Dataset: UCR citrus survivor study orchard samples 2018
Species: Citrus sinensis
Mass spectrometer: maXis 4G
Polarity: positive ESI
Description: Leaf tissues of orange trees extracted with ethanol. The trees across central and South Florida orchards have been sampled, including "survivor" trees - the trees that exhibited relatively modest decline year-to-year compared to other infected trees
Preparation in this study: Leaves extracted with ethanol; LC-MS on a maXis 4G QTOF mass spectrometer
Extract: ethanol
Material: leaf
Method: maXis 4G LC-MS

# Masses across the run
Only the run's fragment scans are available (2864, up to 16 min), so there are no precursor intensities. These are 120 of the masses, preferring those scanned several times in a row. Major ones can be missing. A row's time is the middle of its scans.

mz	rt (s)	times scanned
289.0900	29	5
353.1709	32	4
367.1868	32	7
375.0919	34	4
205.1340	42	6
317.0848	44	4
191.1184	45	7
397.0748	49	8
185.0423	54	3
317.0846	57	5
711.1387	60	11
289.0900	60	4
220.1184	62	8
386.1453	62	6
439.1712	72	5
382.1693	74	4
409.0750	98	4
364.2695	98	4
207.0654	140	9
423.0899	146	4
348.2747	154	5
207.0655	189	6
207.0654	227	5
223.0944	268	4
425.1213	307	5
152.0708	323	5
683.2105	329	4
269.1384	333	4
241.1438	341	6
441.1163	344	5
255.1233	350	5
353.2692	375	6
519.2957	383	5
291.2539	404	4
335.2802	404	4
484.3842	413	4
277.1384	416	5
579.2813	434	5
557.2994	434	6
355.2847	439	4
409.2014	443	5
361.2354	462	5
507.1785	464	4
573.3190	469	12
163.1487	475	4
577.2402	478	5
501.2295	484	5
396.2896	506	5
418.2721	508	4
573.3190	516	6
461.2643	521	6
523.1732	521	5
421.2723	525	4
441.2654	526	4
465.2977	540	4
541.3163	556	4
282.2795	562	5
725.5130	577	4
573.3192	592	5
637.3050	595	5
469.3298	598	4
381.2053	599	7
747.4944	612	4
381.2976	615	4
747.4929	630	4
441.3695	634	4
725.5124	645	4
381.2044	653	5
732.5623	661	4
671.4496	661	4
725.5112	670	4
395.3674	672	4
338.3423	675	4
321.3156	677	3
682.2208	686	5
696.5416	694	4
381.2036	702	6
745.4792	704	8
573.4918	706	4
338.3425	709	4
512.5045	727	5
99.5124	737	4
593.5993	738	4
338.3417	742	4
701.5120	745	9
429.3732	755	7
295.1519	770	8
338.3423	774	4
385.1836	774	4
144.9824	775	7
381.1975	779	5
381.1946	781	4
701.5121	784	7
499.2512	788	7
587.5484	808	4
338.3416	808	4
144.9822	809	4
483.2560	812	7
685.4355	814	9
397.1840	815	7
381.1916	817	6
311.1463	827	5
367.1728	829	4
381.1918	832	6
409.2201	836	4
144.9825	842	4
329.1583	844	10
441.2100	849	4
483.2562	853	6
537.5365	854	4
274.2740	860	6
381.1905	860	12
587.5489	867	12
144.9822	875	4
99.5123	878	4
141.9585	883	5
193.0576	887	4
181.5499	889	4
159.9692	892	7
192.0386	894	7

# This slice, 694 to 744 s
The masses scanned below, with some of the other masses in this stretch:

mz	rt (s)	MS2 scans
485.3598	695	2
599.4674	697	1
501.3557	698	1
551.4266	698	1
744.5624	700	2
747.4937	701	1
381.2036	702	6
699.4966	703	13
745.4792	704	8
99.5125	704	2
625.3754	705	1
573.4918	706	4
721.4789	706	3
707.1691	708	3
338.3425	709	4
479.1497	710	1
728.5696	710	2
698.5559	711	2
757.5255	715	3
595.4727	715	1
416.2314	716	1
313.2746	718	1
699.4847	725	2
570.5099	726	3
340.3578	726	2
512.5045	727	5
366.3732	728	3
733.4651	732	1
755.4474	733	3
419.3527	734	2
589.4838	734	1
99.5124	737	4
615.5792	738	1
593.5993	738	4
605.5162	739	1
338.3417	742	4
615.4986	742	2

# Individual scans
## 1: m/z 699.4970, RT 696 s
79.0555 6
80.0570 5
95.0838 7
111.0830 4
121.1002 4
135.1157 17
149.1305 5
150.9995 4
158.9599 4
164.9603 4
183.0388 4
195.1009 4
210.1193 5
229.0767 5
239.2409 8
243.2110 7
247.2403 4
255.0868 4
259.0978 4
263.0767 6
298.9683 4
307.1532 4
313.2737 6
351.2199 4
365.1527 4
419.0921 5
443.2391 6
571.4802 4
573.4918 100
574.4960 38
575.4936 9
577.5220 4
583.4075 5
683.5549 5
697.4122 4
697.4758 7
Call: Ion formula C39H72O8P+; adduct and structure open.

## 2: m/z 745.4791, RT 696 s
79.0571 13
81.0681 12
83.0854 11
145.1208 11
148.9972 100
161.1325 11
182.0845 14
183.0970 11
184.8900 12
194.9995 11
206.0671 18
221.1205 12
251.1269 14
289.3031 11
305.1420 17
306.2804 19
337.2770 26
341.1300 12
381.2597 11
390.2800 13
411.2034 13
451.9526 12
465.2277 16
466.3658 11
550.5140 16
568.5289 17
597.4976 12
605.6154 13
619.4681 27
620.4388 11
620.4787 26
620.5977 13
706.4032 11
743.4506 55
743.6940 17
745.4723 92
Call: By mass alone: 161.1325 C12H17+, 83.0854 C6H11+. No confident formula. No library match.

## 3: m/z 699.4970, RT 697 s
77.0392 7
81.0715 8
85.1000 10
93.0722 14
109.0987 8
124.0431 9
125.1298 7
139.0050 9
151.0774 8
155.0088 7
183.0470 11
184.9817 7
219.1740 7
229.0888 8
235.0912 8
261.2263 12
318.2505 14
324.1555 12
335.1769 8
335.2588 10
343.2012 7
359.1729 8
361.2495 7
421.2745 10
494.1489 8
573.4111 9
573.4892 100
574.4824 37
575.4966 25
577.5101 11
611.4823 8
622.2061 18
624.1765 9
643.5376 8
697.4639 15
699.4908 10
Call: Likely CCCCCC=CCC=CCCCCCCCC(=O)OC(COC(=O)CCCCCCCC=CCCCCCC)COP(=O)(O)OCC or a close isomer (C39H71O8P, [M+H]+).

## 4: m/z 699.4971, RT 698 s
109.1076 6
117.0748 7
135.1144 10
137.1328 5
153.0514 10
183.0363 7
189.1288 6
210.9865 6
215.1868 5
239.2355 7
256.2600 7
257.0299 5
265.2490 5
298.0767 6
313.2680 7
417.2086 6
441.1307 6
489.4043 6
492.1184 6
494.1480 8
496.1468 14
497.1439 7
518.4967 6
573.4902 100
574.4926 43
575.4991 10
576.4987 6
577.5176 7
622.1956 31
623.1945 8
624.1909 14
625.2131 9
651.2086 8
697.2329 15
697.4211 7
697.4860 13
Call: Likely CCC=CCC=CCC=CCCCCCCCC(=O)OC(COC(=O)CCCCCCCCCCCCCCC)COP(=O)(O)OCC or a close isomer (C39H71O8P, [M+H]+).

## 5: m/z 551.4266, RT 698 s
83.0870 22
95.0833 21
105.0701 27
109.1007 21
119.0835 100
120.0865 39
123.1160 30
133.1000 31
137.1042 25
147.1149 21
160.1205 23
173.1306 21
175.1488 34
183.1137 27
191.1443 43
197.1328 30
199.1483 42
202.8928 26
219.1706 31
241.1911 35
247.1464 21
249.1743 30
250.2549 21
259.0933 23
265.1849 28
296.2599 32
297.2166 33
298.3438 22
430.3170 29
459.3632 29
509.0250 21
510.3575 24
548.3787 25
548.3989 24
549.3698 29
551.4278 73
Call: Ion formula C40H55O+; adduct and structure open. A better scan would help confirm this.

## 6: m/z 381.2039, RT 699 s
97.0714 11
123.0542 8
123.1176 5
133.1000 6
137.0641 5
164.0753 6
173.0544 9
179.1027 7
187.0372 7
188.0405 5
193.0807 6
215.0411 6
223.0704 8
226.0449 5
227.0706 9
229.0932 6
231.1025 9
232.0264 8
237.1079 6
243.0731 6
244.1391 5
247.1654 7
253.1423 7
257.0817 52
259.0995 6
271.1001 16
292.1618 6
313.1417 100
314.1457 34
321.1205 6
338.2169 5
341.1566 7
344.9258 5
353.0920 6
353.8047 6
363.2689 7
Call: Best ion formula, uncertain: C22H30NaO4+.

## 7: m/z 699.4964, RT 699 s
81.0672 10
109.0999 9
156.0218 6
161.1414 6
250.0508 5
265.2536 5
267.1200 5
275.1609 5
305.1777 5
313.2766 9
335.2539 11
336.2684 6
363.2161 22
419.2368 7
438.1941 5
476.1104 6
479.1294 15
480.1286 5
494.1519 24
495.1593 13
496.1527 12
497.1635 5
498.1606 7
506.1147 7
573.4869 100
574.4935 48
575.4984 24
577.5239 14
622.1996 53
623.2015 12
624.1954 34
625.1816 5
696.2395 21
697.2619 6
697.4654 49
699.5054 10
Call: Likely CCCCCC=CCC=CCCCCCCCC(=O)OC(COC(=O)CCCCCCCC=CCCCCCC)COP(=O)(O)OCC or a close isomer (C39H71O8P, [M+H]+).

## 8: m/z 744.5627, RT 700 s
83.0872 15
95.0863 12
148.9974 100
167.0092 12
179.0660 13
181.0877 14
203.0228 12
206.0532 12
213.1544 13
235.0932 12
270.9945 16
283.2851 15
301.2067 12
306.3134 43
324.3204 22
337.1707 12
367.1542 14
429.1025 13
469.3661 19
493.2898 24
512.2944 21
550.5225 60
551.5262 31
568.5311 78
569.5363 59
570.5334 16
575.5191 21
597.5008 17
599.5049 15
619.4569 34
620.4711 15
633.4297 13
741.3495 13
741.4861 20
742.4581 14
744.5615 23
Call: Ion formula C41H78NO10+; adduct and structure open. A better scan would help confirm this.

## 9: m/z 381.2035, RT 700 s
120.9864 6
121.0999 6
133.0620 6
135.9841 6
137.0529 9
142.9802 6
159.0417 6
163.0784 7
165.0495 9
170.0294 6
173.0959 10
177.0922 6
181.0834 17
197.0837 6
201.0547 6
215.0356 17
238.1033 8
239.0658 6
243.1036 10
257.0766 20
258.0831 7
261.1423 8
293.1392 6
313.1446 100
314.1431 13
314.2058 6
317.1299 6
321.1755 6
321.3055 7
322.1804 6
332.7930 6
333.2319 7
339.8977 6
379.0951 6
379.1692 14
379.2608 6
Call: Best ion formula, uncertain: C22H30NaO4+.

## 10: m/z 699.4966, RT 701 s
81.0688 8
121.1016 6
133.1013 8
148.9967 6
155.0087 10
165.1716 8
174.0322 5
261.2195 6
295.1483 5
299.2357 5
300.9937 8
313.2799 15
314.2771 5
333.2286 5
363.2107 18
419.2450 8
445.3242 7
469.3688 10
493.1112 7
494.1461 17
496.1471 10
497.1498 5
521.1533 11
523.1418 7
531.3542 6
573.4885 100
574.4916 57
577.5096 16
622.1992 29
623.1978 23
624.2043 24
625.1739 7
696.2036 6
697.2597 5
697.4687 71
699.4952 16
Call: Likely CCC=CCC=CCC=CCCCCCCCC(=O)OC(COC(=O)CCCCCCCCCCCCCCC)COP(=O)(O)OCC or a close isomer (C39H71O8P, [M+H]+).

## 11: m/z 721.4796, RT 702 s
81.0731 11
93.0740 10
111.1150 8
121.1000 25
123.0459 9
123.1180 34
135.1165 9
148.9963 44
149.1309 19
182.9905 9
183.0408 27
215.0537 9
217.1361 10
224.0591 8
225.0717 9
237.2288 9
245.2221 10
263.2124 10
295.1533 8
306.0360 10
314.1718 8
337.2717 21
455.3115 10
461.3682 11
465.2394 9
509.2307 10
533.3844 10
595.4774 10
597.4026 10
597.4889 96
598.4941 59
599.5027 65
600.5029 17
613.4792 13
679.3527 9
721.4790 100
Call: Best ion formula, uncertain: C39H71NaO8P+. Another ion of the same compound would help confirm this.

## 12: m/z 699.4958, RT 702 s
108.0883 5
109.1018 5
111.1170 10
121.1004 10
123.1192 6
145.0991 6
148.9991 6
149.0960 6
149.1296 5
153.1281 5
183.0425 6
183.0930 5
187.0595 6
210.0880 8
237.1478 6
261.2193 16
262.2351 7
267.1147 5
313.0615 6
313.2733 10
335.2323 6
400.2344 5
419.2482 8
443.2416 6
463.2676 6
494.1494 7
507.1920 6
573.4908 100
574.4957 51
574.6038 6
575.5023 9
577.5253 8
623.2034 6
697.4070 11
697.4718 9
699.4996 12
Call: Likely formula C39H71O8P ([M+H]+, ion C39H72O8P+). Class: Glycerophospholipids.
Chance of each structure for C39H71O8P [M+H]+: CCC=CCC=CCC=CCCCCCCCC(=O)OC(COC(=O)CCCCCCCCCCCCCCC)COP(=O)(O)OCC (0.20); CCC=CCC=CCC=CCCCCCCCCCC(=O)OC(COC(=O)CCCCCCCCCCCCC)COP(=O)(O)OCC (0.18); CCCCC=CCC=CCCCCCCCC(=O)OC(COC(=O)CCCCCCCC=CCCCCCCC)COP(=O)(O)OCC (0.05); CCCCCC=CCC=CCCCCCCCC(=O)OC(COC(=O)CCCCCCCC=CCCCCCC)COP(=O)(O)OCC (0.05); CCCCC=CCCCCCCCC(=O)OCC(COP(=O)(O)OCC)OC(=O)CCCCCCCCCC=CCC=CCCCCC (0.04); other (0.48)
Assigned peaks: 699.4996: C39H72O8P+ precursor; 575.5023: C37H67O4+; 574.4957: C37H66O4+•; 573.4908: C37H65O4+; 313.2733: C19H37O3+; 267.1147: C14H20O3P+; 237.1478: C14H21O3+; 187.0595: C8H11O5+; 183.0425: C5H12O5P+; 153.1281: C10H17O+; 149.0960: C10H13O+; 148.9991: C4H6O4P+; 121.1004: C9H13+; 111.1170: C8H15+; 109.1018: C8H13+

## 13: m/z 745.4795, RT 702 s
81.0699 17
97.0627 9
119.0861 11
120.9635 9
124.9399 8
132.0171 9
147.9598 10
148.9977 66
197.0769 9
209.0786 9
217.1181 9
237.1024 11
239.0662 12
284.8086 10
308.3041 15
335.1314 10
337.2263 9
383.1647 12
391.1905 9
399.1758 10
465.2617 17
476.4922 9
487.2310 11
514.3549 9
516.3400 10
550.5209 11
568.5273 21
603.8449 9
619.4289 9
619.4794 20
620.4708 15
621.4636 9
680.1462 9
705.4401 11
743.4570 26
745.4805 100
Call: Best ion formula, uncertain: C41H71NaO8P+. Another ion of the same compound would help confirm this.

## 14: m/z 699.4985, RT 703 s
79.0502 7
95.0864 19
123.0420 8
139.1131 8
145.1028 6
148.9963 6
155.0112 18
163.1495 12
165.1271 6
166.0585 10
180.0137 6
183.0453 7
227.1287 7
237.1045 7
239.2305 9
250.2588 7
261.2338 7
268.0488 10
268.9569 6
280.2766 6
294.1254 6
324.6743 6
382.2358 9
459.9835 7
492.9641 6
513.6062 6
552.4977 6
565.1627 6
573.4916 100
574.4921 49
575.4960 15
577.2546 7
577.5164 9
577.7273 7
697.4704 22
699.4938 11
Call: Ion formula C39H72O8P+; adduct and structure open. A better scan would help confirm this.

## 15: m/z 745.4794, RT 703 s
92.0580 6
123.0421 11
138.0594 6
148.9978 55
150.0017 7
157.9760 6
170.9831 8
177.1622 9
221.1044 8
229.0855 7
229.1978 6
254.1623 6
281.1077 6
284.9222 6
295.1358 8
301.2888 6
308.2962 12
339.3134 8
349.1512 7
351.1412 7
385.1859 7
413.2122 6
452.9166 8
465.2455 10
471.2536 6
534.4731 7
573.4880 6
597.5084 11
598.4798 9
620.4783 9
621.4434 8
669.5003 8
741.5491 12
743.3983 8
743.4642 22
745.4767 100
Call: Best ion formula, uncertain: C41H71NaO8P+. Another ion of the same compound would help confirm this.

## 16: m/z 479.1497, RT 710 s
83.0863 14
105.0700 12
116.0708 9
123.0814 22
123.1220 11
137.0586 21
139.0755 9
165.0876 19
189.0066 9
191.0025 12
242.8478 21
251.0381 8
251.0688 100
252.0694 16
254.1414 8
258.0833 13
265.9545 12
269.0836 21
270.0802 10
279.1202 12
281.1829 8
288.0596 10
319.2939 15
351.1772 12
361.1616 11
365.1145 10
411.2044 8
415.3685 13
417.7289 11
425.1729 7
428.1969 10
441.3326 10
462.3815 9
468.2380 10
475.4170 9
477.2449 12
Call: By mass alone: 116.0708 C5H10NO2+, 105.0700 C8H9+, 83.0863 C6H11+. No confident formula. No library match.

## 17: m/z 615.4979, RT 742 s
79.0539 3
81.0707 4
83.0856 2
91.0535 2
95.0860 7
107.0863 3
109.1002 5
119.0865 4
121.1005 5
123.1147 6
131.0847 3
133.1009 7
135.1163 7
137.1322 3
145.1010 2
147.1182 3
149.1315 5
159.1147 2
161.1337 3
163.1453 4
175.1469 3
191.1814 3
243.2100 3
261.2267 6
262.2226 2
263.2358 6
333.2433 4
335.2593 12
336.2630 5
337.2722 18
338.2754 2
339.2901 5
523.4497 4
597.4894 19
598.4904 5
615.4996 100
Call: Likely formula C39H66O5 ([M+H]+, ion C39H67O5+). Class: Glycerolipids.
Assigned peaks: 615.4996: C39H67O5+ precursor; 597.4894: C39H65O4+ (loss of H2O); 523.4497: C36H59O2+ (loss of C3H8O3); 339.2901: C21H39O3+; 335.2593: C21H35O3+; 333.2433: C21H33O3+; 243.2100: C18H27+; 145.1010: C11H13+; 137.1322: C10H17+; 135.1163: C10H15+; 133.1009: C10H13+; 131.0847: C10H11+; 121.1005: C9H13+; 119.0865: C9H11+; 107.0863: C8H11+; 95.0860: C7H11+; 91.0535: C7H7+; 83.0856: C6H11+; 81.0707: C6H9+; 79.0539: C6H7+

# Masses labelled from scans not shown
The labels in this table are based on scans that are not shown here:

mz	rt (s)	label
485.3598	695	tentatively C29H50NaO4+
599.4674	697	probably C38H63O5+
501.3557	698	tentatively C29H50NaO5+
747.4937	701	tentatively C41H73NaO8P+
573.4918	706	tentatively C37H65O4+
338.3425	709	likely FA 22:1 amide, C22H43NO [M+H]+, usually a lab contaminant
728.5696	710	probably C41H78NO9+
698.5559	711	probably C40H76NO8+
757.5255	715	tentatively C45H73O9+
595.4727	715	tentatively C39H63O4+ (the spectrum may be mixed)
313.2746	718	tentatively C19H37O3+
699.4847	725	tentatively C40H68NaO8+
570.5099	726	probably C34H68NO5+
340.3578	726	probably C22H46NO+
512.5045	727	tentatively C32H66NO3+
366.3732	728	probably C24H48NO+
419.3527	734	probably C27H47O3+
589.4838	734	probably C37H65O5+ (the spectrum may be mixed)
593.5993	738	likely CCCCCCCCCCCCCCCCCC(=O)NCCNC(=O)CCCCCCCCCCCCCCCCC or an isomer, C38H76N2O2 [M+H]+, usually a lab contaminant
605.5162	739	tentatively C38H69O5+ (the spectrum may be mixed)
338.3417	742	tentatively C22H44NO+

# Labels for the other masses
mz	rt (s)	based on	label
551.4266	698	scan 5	probably C40H55O+
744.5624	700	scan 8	probably C41H78NO10+
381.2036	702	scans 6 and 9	tentatively C22H30NaO4+
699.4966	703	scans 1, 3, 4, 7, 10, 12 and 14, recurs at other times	likely CCCCCC=CCC=CCCCCCCCC(=O)OC(COC(=O)CCCCCCCC=CCCCCCC)COP(=O)(O)OCC or an isomer, C39H71O8P [M+H]+ (perhaps background, or a peak's tail)
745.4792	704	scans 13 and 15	tentatively C41H71NaO8P+
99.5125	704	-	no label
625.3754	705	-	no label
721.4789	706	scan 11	tentatively C39H71NaO8P+
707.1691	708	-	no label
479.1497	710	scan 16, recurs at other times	no label (perhaps background, or a peak's tail)
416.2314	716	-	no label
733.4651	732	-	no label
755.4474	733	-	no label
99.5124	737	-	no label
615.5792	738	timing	probably [M+Na]+ of the molecule that gives 593.5993 (C38H76N2O2), usually a lab contaminant
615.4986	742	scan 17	probably C39H66O5 [M+H]+

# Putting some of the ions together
- At 738 s, 2 masses probably come from one molecule, likely CCCCCCCCCCCCCCCCCC(=O)NCCNC(=O)CCCCCCCCCCCCCCCCC or an isomer (C38H76N2O2), usually a lab contaminant: 593.5993 [M+H]+ and 615.5792 [M+Na]+.